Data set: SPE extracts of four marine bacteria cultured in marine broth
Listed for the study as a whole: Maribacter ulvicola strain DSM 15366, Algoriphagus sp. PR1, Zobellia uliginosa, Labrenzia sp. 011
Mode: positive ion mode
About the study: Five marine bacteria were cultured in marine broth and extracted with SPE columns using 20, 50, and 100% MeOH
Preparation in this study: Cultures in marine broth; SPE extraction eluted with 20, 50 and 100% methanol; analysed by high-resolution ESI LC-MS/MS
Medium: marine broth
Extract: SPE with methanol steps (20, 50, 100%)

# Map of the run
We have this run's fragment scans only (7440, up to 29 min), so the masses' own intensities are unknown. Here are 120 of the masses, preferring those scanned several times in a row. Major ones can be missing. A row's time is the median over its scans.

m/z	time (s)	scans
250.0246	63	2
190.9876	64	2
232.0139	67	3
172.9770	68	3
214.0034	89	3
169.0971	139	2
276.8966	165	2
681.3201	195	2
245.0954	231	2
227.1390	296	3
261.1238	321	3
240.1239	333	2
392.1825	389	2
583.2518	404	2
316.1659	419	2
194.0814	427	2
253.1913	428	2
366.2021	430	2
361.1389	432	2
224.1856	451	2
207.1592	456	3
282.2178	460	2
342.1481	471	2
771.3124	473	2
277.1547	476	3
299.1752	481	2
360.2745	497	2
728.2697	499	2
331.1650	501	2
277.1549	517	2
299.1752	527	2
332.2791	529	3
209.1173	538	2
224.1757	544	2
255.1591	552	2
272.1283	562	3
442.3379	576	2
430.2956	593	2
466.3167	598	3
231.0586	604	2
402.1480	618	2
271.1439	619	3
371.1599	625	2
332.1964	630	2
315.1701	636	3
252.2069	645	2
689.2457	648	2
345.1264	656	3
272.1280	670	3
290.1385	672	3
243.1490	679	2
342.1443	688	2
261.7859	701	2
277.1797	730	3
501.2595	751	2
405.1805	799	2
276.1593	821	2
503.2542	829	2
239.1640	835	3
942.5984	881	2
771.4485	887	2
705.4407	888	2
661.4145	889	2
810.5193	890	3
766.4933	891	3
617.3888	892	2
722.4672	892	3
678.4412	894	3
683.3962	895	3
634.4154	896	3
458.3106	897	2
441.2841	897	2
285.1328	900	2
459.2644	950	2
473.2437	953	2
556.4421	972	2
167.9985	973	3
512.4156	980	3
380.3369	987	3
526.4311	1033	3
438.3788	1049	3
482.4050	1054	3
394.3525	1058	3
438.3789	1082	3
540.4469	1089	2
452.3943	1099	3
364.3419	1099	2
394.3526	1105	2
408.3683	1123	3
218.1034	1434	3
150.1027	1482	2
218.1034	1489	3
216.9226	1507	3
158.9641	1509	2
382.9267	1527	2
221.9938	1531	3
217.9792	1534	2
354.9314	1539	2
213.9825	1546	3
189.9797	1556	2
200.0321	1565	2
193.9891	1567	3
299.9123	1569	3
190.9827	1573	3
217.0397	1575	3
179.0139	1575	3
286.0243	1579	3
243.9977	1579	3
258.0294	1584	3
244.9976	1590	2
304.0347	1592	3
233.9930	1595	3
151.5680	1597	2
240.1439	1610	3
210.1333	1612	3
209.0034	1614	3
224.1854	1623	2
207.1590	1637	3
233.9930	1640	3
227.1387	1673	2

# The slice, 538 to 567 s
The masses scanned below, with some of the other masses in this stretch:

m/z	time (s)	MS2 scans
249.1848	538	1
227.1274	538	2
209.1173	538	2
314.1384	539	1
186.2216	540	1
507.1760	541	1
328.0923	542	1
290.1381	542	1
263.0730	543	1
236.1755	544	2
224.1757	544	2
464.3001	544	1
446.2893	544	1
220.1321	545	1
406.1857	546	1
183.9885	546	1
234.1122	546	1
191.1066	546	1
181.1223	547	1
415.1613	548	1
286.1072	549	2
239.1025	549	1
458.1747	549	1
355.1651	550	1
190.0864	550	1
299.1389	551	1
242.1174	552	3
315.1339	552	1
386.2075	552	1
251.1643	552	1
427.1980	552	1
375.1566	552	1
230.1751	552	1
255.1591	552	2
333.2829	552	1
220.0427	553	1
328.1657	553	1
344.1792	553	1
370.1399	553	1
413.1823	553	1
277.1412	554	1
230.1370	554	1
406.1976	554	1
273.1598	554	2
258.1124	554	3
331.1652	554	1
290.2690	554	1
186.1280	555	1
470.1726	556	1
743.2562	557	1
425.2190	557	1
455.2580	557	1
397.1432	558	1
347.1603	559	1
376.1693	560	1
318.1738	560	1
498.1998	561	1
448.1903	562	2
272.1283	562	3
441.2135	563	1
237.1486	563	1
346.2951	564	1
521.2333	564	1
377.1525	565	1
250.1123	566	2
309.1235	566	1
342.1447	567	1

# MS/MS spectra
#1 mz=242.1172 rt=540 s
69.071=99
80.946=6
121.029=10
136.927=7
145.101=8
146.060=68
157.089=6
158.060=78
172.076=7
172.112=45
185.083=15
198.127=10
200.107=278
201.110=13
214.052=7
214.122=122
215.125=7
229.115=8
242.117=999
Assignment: The ion is C15H16NO2+.
Peak formulas, by exact mass: 69.071 C5H9+; 146.060 C9H8NO+ (C6H8O lost); 158.060 C10H8NO+ (C5H8O lost); 172.112 C12H14N+ (C3H2O2 lost); 200.107 C13H14NO+ (C2H2O lost); 214.122 C14H16NO+ (CO lost); 242.117 C15H16NO2+ (precursor)

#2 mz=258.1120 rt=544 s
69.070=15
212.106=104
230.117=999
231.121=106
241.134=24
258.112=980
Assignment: Ion C15H16NO3+, likely [M+H]+ of C15H15NO3; structure open.
Candidates for C15H15NO3 [M+H]+, with the chance of each: 3-(3-formyl-2,5-dimethylpyrrol-1-yl)-4-methylbenzoic acid, Cc1ccc(C(=O)O)cc1-n1c(C)cc(C=O)c1C (0.12); something else (0.88)
Peak formulas, by exact mass: 212.106 C14H14NO+ (CH2O2 lost); 230.117 C14H16NO2+ (CO lost); 258.112 C15H16NO3+ (precursor)

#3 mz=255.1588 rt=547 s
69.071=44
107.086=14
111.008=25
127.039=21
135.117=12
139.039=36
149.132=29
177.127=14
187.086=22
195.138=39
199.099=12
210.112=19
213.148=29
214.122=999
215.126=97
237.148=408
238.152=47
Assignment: Best ion formula, uncertain: C14H23O4+. This spectrum alone may not be enough to confirm it. Some main peaks are unassigned, so the spectrum may be mixed.

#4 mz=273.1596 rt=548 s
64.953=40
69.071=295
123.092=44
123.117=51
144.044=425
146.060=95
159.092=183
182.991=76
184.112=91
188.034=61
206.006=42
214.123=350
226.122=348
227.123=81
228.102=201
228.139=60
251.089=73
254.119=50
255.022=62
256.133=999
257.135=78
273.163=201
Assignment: Best ion formula, uncertain: C16H21N2O2+.
Peak formulas, by exact mass: 69.071 C5H9+; 123.092 C7H11N2+; 123.117 C9H15+; 144.044 C9H6NO+; 146.060 C9H8NO+; 159.092 C10H11N2+; 184.112 C13H14N+ (C3H7NO2 lost); 214.123 C14H16NO+ (C2H5NO lost); 226.122 C15H16NO+ (CH5NO lost); 228.102 C14H14NO2+ (C2H7N lost); 228.139 C15H18NO+ (CH3NO lost); 256.133 C16H18NO2+ (NH3 lost)

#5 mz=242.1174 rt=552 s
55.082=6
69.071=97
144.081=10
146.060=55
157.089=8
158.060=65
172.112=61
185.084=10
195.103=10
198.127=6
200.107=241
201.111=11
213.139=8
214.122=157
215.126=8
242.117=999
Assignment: The ion is C15H16NO2+. May be an in-source fragment.
Peak formulas, by exact mass: 69.071 C5H9+; 144.081 C10H10N+ (C5H6O2 lost); 146.060 C9H8NO+ (C6H8O lost); 158.060 C10H8NO+ (C5H8O lost); 172.112 C12H14N+ (C3H2O2 lost); 200.107 C13H14NO+ (C2H2O lost); 214.122 C14H16NO+ (CO lost); 242.117 C15H16NO2+ (precursor)

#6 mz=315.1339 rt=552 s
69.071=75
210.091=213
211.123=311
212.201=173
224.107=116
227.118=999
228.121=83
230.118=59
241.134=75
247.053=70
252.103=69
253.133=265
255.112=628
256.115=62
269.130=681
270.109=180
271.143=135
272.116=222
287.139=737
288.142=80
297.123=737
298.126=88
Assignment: Ion C17H19N2O4+, likely [M+H]+ of C17H18N2O4; structure open. Class: Tetrapyrroles and derivatives.
Candidates for C17H18N2O4 [M+H]+, with the chance of each: C=CC1=C(C)C(=O)NC1=Cc1[nH]c(C=O)c(CCC(=O)O)c1C (0.18); C=CC1=C(C)C(=Cc2[nH]c(C=O)c(CCC(=O)O)c2C)NC1=O (0.09); something else (0.73)
Peak formulas, by exact mass: 69.071 C5H9+; 210.091 C14H12NO+; 211.123 C14H15N2+; 224.107 C15H14NO+ (C2H5NO3 lost); 227.118 C14H15N2O+ (C3H4O3 lost); 230.118 C14H16NO2+ (C3H3NO2 lost); 241.134 C15H17N2O+ (C2H2O3 lost); 252.103 C16H14NO2+ (CH5NO2 lost); 253.133 C16H17N2O+ (CH2O3 lost); 255.112 C15H15N2O2+ (C2H4O2 lost); 271.143 C16H19N2O2+ (CO2 lost); 272.116 C15H16N2O3+•; 287.139 C16H19N2O3+ (CO lost); 297.123 C17H17N2O3+ (H2O lost)

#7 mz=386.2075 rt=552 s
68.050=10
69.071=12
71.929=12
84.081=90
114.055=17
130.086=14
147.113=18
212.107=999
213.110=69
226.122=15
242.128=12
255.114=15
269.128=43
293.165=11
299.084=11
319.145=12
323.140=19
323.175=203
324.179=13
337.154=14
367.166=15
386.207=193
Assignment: Ion C21H28N3O4+, likely [M+H]+ of C21H27N3O4; structure open.
Peak formulas, by exact mass: 84.081 C5H10N+; 212.107 C14H14NO+; 269.128 C16H17N2O2+; 323.175 C20H23N2O2+ (CH5NO2 lost); 386.207 C21H28N3O4+ (precursor)

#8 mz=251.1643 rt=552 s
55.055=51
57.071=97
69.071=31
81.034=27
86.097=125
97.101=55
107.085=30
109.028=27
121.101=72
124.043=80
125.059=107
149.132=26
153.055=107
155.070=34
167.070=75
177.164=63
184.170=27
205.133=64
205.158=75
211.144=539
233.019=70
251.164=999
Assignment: Losses from the precursor: CH2O2 to 205.158, C2H2O3 to 177.164. By mass alone: 121.101 C9H13+, 107.085 C8H11+, 97.101 C7H13+, 86.097 C5H12N+, 81.034 C5H5O+, 69.071 C5H9+, 57.071 C4H9+, 55.055 C4H7+. Possible markers: 86.097 (leucine or isoleucine immonium).

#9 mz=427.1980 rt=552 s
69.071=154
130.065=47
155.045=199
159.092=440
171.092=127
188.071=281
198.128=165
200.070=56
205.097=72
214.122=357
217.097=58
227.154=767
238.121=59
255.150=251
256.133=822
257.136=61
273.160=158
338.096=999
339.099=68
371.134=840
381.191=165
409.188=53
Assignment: Losses from the precursor: CH2O2 to 381.191, C4H8 to 371.134. By mass alone: 171.092 C11H11N2+, 159.092 C10H11N2+, 155.045 C6H7N2O3+, 69.071 C5H9+. Possible markers: 159.092 (tryptophan immonium).

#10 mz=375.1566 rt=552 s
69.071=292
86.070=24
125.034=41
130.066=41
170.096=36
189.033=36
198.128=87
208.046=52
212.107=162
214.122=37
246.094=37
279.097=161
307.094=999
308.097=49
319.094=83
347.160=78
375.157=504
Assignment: Losses from the precursor: C5H8 to 307.094. By mass alone: 69.071 C5H9+. Formula candidates: C20H27N2OS2+, score 0.29; C19H23N2O6+, score 0.12.

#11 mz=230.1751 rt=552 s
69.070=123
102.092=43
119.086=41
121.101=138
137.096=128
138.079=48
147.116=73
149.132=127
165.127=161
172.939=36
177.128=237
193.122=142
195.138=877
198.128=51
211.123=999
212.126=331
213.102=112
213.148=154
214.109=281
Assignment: The ion is C12H24NO3+.
Peak formulas, by exact mass: 69.070 C5H9+; 102.092 C5H12NO+; 119.086 C9H11+; 121.101 C9H13+; 137.096 C9H13O+; 147.116 C11H15+; 149.132 C11H17+; 165.127 C11H17O+; 177.128 C12H17O+ (2 H2O + NH3 lost); 195.138 C12H19O2+ (H2O + NH3 lost); 213.148 C12H21O3+ (NH3 lost)

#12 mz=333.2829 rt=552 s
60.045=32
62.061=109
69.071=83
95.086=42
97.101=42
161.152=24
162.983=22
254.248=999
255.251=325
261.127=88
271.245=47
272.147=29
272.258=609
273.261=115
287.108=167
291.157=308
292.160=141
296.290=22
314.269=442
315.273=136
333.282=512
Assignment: By mass alone: 69.071 C5H9+, 62.061 C2H8NO+.

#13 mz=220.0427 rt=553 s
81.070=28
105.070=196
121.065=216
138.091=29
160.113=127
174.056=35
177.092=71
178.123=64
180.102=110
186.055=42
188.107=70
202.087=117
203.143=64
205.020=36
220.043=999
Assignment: Losses from the precursor: H2S to 186.055. By mass alone: 121.065 C8H9O+, 105.070 C8H9+.

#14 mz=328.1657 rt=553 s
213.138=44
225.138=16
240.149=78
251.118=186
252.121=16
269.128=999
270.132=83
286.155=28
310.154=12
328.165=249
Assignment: Best ion formula, uncertain: C18H22N3O3+.
Peak formulas, by exact mass: 213.138 C14H17N2+; 240.149 C15H18N3+ (C3H4O3 lost); 251.118 C16H15N2O+ (C2H7NO2 lost); 269.128 C16H17N2O2+ (C2H5NO lost); 328.165 C18H22N3O3+ (precursor)

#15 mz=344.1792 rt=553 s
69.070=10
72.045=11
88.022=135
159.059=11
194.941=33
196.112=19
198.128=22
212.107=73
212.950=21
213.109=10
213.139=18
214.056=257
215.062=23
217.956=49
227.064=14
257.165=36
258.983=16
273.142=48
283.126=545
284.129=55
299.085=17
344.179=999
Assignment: Ion C19H26N3OS+, likely [M+H]+ of C19H25N3OS; structure open.
Candidates for C19H25N3OS [M+H]+, with the chance of each: CN1CCC(O)(c2csc(CN3CCc4ccccc4C3)n2)CC1 (0.10); CN(C)C(CN1c2ccccc2Sc2ccccc21)C[N+](C)(C)[O-] (in silico) (0.03); something else (0.87)
Peak formulas, by exact mass: 88.022 C3H6NS+; 198.128 C14H16N+; 212.107 C14H14NO+; 214.056 C12H10N2S+•; 257.165 C16H21N2O+ (C3H5NS lost); 273.142 C16H21N2S+ (C3H5NO lost); 283.126 C17H19N2S+ (C2H7NO lost); 344.179 C19H26N3OS+ (precursor)

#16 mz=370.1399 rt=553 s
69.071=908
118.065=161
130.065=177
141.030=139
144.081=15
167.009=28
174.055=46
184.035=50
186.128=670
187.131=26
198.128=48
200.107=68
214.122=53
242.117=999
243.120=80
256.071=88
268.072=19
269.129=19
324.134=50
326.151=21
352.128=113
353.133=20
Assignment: Best ion formula, uncertain: C19H20N3O5+.
Peak formulas, by exact mass: 69.071 C5H9+; 118.065 C8H8N+; 130.065 C9H8N+; 141.030 C5H5N2O3+; 174.055 C10H8NO2+; 184.035 C6H6N3O4+; 186.128 C13H16N+; 198.128 C14H16N+; 200.107 C13H14NO+; 214.122 C14H16NO+; 242.117 C15H16NO2+; 256.071 C13H10N3O3+; 324.134 C18H18N3O3+ (CH2O2 lost); 352.128 C19H18N3O4+ (H2O lost)

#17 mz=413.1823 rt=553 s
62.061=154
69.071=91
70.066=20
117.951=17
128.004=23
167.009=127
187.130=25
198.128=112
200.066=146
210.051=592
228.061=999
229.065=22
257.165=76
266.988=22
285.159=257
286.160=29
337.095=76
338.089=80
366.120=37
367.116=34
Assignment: Ion C21H25N4O5+, likely [M+H]+ of C21H24N4O5; structure open.
Peak formulas, by exact mass: 62.061 C2H8NO+; 69.071 C5H9+; 198.128 C14H16N+; 200.066 C7H10N3O4+; 210.051 C8H8N3O4+; 228.061 C8H10N3O5+; 257.165 C16H21N2O+; 285.159 C17H21N2O2+

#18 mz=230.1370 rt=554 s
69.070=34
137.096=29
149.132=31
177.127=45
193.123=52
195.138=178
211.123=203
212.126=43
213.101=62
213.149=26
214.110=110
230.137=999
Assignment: By mass alone: 137.096 C9H13O+.

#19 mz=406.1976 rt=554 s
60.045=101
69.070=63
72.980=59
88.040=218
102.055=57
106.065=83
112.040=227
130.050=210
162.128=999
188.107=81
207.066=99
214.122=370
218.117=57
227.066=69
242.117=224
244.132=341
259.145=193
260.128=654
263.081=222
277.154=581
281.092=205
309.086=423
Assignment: Best ion formula, uncertain: C20H28N3O6+. Class: Carboxylic acids and derivatives.
Peak formulas, by exact mass: 60.045 C2H6NO+; 69.070 C5H9+; 88.040 C3H6NO2+; 102.055 C4H8NO2+; 106.065 C7H8N+; 112.040 C5H6NO2+; 130.050 C5H8NO3+; 162.128 C11H16N+; 188.107 C12H14NO+; 207.066 C11H11O4+; 214.122 C14H16NO+; 218.117 C13H16NO2+; 227.066 C9H11N2O5+; 242.117 C15H16NO2+; 244.132 C15H18NO2+; 259.145 C15H19N2O2+; 260.128 C15H18NO3+; 277.154 C15H21N2O3+

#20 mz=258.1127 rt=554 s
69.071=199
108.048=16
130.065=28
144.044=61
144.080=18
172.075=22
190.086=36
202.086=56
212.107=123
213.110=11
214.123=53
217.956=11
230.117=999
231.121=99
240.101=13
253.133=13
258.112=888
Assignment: The ion is C15H16NO3+.
Peak formulas, by exact mass: 69.071 C5H9+; 144.044 C9H6NO+; 202.086 C12H12NO2+ (C3H4O lost); 212.107 C14H14NO+ (CH2O2 lost); 214.123 C14H16NO+ (CO2 lost); 230.117 C14H16NO2+ (CO lost); 258.112 C15H16NO3+ (precursor)

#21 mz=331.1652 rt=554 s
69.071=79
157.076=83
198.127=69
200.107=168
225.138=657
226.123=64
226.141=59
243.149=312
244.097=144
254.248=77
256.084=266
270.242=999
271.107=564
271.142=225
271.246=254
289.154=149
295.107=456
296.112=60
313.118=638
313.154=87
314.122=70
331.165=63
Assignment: Ion C18H23N2O4+, likely [M+H]+ of C18H22N2O4; structure open.

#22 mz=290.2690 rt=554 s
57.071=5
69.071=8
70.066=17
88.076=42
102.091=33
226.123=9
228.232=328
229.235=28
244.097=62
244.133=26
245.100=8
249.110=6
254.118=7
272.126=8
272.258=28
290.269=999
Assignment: Ion C16H36NO3+, likely [M+H]+ of C16H35NO3; structure open.
Candidates for C16H35NO3 [M+H]+, with the chance of each: N,N-bis(2-hydroxyethyl)dodecan-1-amine oxide, CCCCCCCCCCCC[N+]([O-])(CCO)CCO (0.23); 2-[decyl-[2-(2-hydroxyethoxy)ethyl]amino]ethanol, CCCCCCCCCCN(CCO)CCOCCO (0.21); 1-[bis(2-hydroxyethyl)amino]dodecan-2-ol, CCCCCCCCCCC(O)CN(CCO)CCO (0.05); something else (0.51)
Peak formulas, by exact mass: 70.066 C4H8N+; 88.076 C4H10NO+; 102.091 C5H12NO+; 228.232 C14H30NO+ (C2H6O2 lost); 272.258 C16H34NO2+ (H2O lost); 290.269 C16H36NO3+ (precursor)

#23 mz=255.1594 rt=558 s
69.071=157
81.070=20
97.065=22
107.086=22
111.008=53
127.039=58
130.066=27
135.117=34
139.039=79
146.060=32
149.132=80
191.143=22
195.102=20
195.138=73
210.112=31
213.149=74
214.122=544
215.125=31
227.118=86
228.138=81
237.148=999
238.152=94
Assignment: Best ion formula, uncertain: C14H23O4+.
Peak formulas, by exact mass: 69.071 C5H9+; 111.008 C5H3O3+; 127.039 C6H7O3+; 139.039 C7H7O3+; 149.132 C11H17+; 195.138 C12H19O2+ (C2H4O2 lost); 213.149 C12H21O3+ (C2H2O lost); 237.148 C14H21O3+ (H2O lost)

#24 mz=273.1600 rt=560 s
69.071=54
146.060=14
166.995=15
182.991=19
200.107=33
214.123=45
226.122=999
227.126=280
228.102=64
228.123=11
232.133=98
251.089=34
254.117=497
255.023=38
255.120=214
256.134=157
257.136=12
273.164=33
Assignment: Ion C16H21N2O2+, likely [M+H]+ of C16H20N2O2; structure open.
Peak formulas, by exact mass: 69.071 C5H9+; 214.123 C14H16NO+ (C2H5NO lost); 226.122 C15H16NO+ (CH5NO lost); 228.102 C14H14NO2+ (C2H7N lost); 232.133 C14H18NO2+ (C2H3N lost); 256.134 C16H18NO2+ (NH3 lost)

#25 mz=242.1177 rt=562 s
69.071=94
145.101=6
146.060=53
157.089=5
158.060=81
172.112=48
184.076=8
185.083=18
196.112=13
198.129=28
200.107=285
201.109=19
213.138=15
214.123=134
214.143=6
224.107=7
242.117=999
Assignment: The ion is C15H16NO2+.
Peak formulas, by exact mass: 69.071 C5H9+; 146.060 C9H8NO+ (C6H8O lost); 158.060 C10H8NO+ (C5H8O lost); 172.112 C12H14N+ (C3H2O2 lost); 196.112 C14H14N+ (CH2O2 lost); 198.129 C14H16N+ (CO2 lost); 200.107 C13H14NO+ (C2H2O lost); 214.123 C14H16NO+ (CO lost); 242.117 C15H16NO2+ (precursor)

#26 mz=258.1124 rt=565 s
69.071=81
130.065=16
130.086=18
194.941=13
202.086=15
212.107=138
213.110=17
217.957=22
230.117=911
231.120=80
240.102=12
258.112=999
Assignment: The ion is C15H16NO3+.
Peak formulas, by exact mass: 69.071 C5H9+; 212.107 C14H14NO+ (CH2O2 lost); 230.117 C14H16NO2+ (CO lost); 258.112 C15H16NO3+ (precursor)

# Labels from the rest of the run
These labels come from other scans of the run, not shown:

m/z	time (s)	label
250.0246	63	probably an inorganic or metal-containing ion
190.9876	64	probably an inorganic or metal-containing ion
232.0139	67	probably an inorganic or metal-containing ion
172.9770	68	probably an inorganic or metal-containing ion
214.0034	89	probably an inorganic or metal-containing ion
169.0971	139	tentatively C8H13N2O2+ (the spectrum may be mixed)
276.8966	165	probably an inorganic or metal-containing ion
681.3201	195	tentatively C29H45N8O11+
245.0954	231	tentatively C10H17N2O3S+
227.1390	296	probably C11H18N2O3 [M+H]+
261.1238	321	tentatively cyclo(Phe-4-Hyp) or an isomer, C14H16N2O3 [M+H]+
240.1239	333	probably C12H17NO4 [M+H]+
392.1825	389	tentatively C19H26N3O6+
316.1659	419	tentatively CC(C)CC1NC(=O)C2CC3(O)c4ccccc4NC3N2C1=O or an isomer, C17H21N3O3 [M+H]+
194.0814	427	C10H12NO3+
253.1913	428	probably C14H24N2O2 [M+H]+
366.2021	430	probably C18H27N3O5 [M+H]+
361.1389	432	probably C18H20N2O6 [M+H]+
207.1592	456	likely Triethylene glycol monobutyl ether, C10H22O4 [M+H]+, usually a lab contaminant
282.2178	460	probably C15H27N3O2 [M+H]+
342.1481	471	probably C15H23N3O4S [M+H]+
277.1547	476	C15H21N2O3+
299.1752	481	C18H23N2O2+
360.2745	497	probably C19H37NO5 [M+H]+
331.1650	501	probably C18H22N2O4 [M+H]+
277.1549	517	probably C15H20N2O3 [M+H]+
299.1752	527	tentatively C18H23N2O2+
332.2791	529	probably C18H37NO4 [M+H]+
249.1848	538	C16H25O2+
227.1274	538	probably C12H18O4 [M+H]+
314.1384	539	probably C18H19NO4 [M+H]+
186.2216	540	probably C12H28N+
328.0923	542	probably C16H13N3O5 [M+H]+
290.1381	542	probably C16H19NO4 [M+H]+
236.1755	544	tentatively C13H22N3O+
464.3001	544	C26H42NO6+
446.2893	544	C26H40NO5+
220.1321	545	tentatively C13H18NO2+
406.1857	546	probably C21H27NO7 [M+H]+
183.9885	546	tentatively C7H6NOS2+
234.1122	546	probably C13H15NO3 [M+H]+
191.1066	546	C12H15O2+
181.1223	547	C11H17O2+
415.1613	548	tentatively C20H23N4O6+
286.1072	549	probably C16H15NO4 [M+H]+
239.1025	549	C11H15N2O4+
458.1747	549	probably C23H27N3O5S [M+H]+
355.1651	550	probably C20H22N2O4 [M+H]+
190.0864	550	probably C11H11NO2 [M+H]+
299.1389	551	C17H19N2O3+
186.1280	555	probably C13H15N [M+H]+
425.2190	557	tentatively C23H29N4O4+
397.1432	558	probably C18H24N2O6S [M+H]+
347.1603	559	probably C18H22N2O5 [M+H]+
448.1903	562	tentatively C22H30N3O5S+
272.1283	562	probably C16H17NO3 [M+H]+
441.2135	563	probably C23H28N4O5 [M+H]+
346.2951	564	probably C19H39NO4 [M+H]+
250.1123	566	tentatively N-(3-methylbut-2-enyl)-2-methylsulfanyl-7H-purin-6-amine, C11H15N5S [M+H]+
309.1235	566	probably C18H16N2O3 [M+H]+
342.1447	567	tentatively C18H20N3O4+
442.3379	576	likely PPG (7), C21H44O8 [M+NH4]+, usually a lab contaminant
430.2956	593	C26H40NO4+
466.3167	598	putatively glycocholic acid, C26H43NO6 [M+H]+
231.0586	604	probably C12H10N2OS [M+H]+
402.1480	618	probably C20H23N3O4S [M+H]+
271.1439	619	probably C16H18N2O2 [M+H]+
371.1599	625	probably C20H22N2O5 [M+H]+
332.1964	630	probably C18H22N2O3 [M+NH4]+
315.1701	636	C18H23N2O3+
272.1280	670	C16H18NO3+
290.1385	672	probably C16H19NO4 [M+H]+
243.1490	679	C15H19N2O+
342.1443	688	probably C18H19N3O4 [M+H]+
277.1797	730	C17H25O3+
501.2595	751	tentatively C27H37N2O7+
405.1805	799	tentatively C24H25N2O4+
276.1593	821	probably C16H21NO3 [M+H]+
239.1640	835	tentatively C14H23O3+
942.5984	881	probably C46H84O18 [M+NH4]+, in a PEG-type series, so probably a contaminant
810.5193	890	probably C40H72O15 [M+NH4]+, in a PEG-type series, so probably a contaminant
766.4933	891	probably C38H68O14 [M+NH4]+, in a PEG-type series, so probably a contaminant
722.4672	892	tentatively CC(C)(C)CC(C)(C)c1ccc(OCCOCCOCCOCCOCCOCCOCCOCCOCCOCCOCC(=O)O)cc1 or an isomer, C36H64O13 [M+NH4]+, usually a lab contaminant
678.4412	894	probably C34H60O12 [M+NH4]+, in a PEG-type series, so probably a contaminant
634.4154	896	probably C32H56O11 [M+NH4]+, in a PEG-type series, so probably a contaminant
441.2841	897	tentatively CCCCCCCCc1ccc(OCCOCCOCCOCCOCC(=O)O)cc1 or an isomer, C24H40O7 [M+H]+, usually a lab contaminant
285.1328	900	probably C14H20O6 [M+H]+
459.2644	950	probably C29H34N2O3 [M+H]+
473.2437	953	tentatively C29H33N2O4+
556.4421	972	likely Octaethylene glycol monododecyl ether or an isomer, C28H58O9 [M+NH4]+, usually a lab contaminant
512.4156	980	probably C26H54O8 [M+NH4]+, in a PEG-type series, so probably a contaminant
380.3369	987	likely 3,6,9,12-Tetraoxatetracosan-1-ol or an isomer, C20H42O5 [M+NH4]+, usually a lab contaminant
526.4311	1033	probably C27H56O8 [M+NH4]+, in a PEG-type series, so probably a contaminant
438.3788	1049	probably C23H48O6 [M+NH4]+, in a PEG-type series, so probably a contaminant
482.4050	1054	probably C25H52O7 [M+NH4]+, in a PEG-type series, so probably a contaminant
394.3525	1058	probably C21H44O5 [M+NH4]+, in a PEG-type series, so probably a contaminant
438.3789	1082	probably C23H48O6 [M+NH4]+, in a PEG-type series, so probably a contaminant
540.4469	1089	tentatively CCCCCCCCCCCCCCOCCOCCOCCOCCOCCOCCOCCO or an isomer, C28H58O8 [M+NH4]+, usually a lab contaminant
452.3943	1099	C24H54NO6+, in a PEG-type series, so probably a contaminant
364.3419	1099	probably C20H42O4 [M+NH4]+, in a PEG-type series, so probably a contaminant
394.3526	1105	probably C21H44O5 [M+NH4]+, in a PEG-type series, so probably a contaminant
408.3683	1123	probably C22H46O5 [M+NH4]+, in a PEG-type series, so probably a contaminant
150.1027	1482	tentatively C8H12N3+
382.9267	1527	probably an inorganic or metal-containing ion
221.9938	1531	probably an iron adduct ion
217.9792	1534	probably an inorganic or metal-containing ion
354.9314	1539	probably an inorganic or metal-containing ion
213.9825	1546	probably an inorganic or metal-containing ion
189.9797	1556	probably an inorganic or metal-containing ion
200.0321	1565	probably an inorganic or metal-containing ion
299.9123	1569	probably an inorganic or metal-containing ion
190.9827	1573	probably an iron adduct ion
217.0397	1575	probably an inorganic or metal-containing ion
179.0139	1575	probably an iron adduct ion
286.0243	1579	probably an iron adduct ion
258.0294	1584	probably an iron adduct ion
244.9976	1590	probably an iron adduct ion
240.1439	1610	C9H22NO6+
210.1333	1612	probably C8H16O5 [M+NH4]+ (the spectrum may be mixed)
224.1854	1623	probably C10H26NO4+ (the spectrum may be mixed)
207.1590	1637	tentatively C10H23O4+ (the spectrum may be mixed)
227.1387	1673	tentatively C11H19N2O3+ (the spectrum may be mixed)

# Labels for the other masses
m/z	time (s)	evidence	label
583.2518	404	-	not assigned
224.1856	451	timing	probably [M+NH4]+ of the molecule that gives 207.1592 (likely Triethylene glycol monobutyl ether), usually a lab contaminant
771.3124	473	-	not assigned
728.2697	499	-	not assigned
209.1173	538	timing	probably [M+H-H2O]+ of the molecule that gives 227.1274 (C12H18O4)
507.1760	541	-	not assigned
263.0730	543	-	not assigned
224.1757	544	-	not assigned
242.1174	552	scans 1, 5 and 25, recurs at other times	C15H16NO2+ (perhaps background, or a peak's tail)
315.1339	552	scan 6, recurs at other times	probably C17H18N2O4 [M+H]+ (perhaps background, or a peak's tail)
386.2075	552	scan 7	probably C21H27N3O4 [M+H]+
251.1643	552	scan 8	not assigned
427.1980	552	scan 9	not assigned
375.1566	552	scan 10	not assigned
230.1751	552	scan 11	C12H24NO3+
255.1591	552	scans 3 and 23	tentatively C14H23O4+ (the spectrum may be mixed)
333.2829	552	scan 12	not assigned
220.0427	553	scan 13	not assigned
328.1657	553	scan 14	tentatively C18H22N3O3+
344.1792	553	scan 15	probably C19H25N3OS [M+H]+
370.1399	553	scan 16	tentatively C19H20N3O5+
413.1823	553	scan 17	probably C21H24N4O5 [M+H]+
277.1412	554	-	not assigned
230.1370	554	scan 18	not assigned
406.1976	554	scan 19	tentatively C20H28N3O6+
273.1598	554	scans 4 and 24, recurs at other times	probably C16H20N2O2 [M+H]+ (perhaps background, or a peak's tail)
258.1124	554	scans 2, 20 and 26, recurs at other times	probably C15H15NO3 [M+H]+ (perhaps background, or a peak's tail)
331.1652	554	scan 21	probably C18H22N2O4 [M+H]+
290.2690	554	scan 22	probably C16H35NO3 [M+H]+
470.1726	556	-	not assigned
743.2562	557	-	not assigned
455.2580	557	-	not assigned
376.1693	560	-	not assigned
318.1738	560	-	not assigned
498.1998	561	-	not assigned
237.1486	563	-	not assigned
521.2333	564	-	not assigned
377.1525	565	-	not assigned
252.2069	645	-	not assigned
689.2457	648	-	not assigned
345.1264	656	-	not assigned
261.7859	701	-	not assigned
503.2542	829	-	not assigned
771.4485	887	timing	probably [M+Na]+ of the molecule that gives 766.4933 (C38H68O14), in a PEG-type series, so probably a contaminant
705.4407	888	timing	probably [M+H]+ of the molecule that gives 722.4672 (C36H64O13), usually a lab contaminant
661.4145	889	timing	probably [M+H]+ of the molecule that gives 678.4412 (C34H60O12), in a PEG-type series, so probably a contaminant
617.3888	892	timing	probably [M+H]+ of the molecule that gives 634.4154 (C32H56O11), in a PEG-type series, so probably a contaminant
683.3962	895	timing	probably [M+Na]+ of the molecule that gives 678.4412 (C34H60O12), in a PEG-type series, so probably a contaminant
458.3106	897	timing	probably [M+NH4]+ of the molecule that gives 441.2841 (tentatively CCCCCCCCc1ccc(OCCOCCOCCOCCOCC(=O)O)cc1 or an isomer), usually a lab contaminant
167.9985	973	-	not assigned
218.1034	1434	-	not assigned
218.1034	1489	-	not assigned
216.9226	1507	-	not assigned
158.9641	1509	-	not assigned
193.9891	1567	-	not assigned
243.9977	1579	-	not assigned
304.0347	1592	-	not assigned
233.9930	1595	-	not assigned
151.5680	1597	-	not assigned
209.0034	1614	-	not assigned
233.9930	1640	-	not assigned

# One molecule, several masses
- At 456 s, 2 masses probably come from one molecule, likely Triethylene glycol monobutyl ether (C10H22O4), usually a lab contaminant: 207.1592 [M+H]+ and 224.1856 [M+NH4]+.
- At 538 s, 2 masses probably come from one molecule, C12H18O4: 227.1274 [M+H]+ and 209.1173 [M+H-H2O]+.
- At 891 s, 2 masses probably come from one molecule, C38H68O14, in a PEG-type series, so probably a contaminant: 766.4933 [M+NH4]+ and 771.4485 [M+Na]+.
- At 892 s, 2 masses probably come from one molecule, tentatively CC(C)(C)CC(C)(C)c1ccc(OCCOCCOCCOCCOCCOCCOCCOCCOCCOCCOCC(=O)O)cc1 or an isomer (C36H64O13), usually a lab contaminant: 722.4672 [M+NH4]+ and 705.4407 [M+H]+.
- At 894 s, 3 masses probably come from one molecule, C34H60O12, in a PEG-type series, so probably a contaminant: 678.4412 [M+NH4]+, 661.4145 [M+H]+ and 683.3962 [M+Na]+.
- At 896 s, 2 masses probably come from one molecule, C32H56O11, in a PEG-type series, so probably a contaminant: 634.4154 [M+NH4]+ and 617.3888 [M+H]+.
- At 897 s, 2 masses probably come from one molecule, tentatively CCCCCCCCc1ccc(OCCOCCOCCOCCOCC(=O)O)cc1 or an isomer (C24H40O7), usually a lab contaminant: 441.2841 [M+H]+ and 458.3106 [M+NH4]+.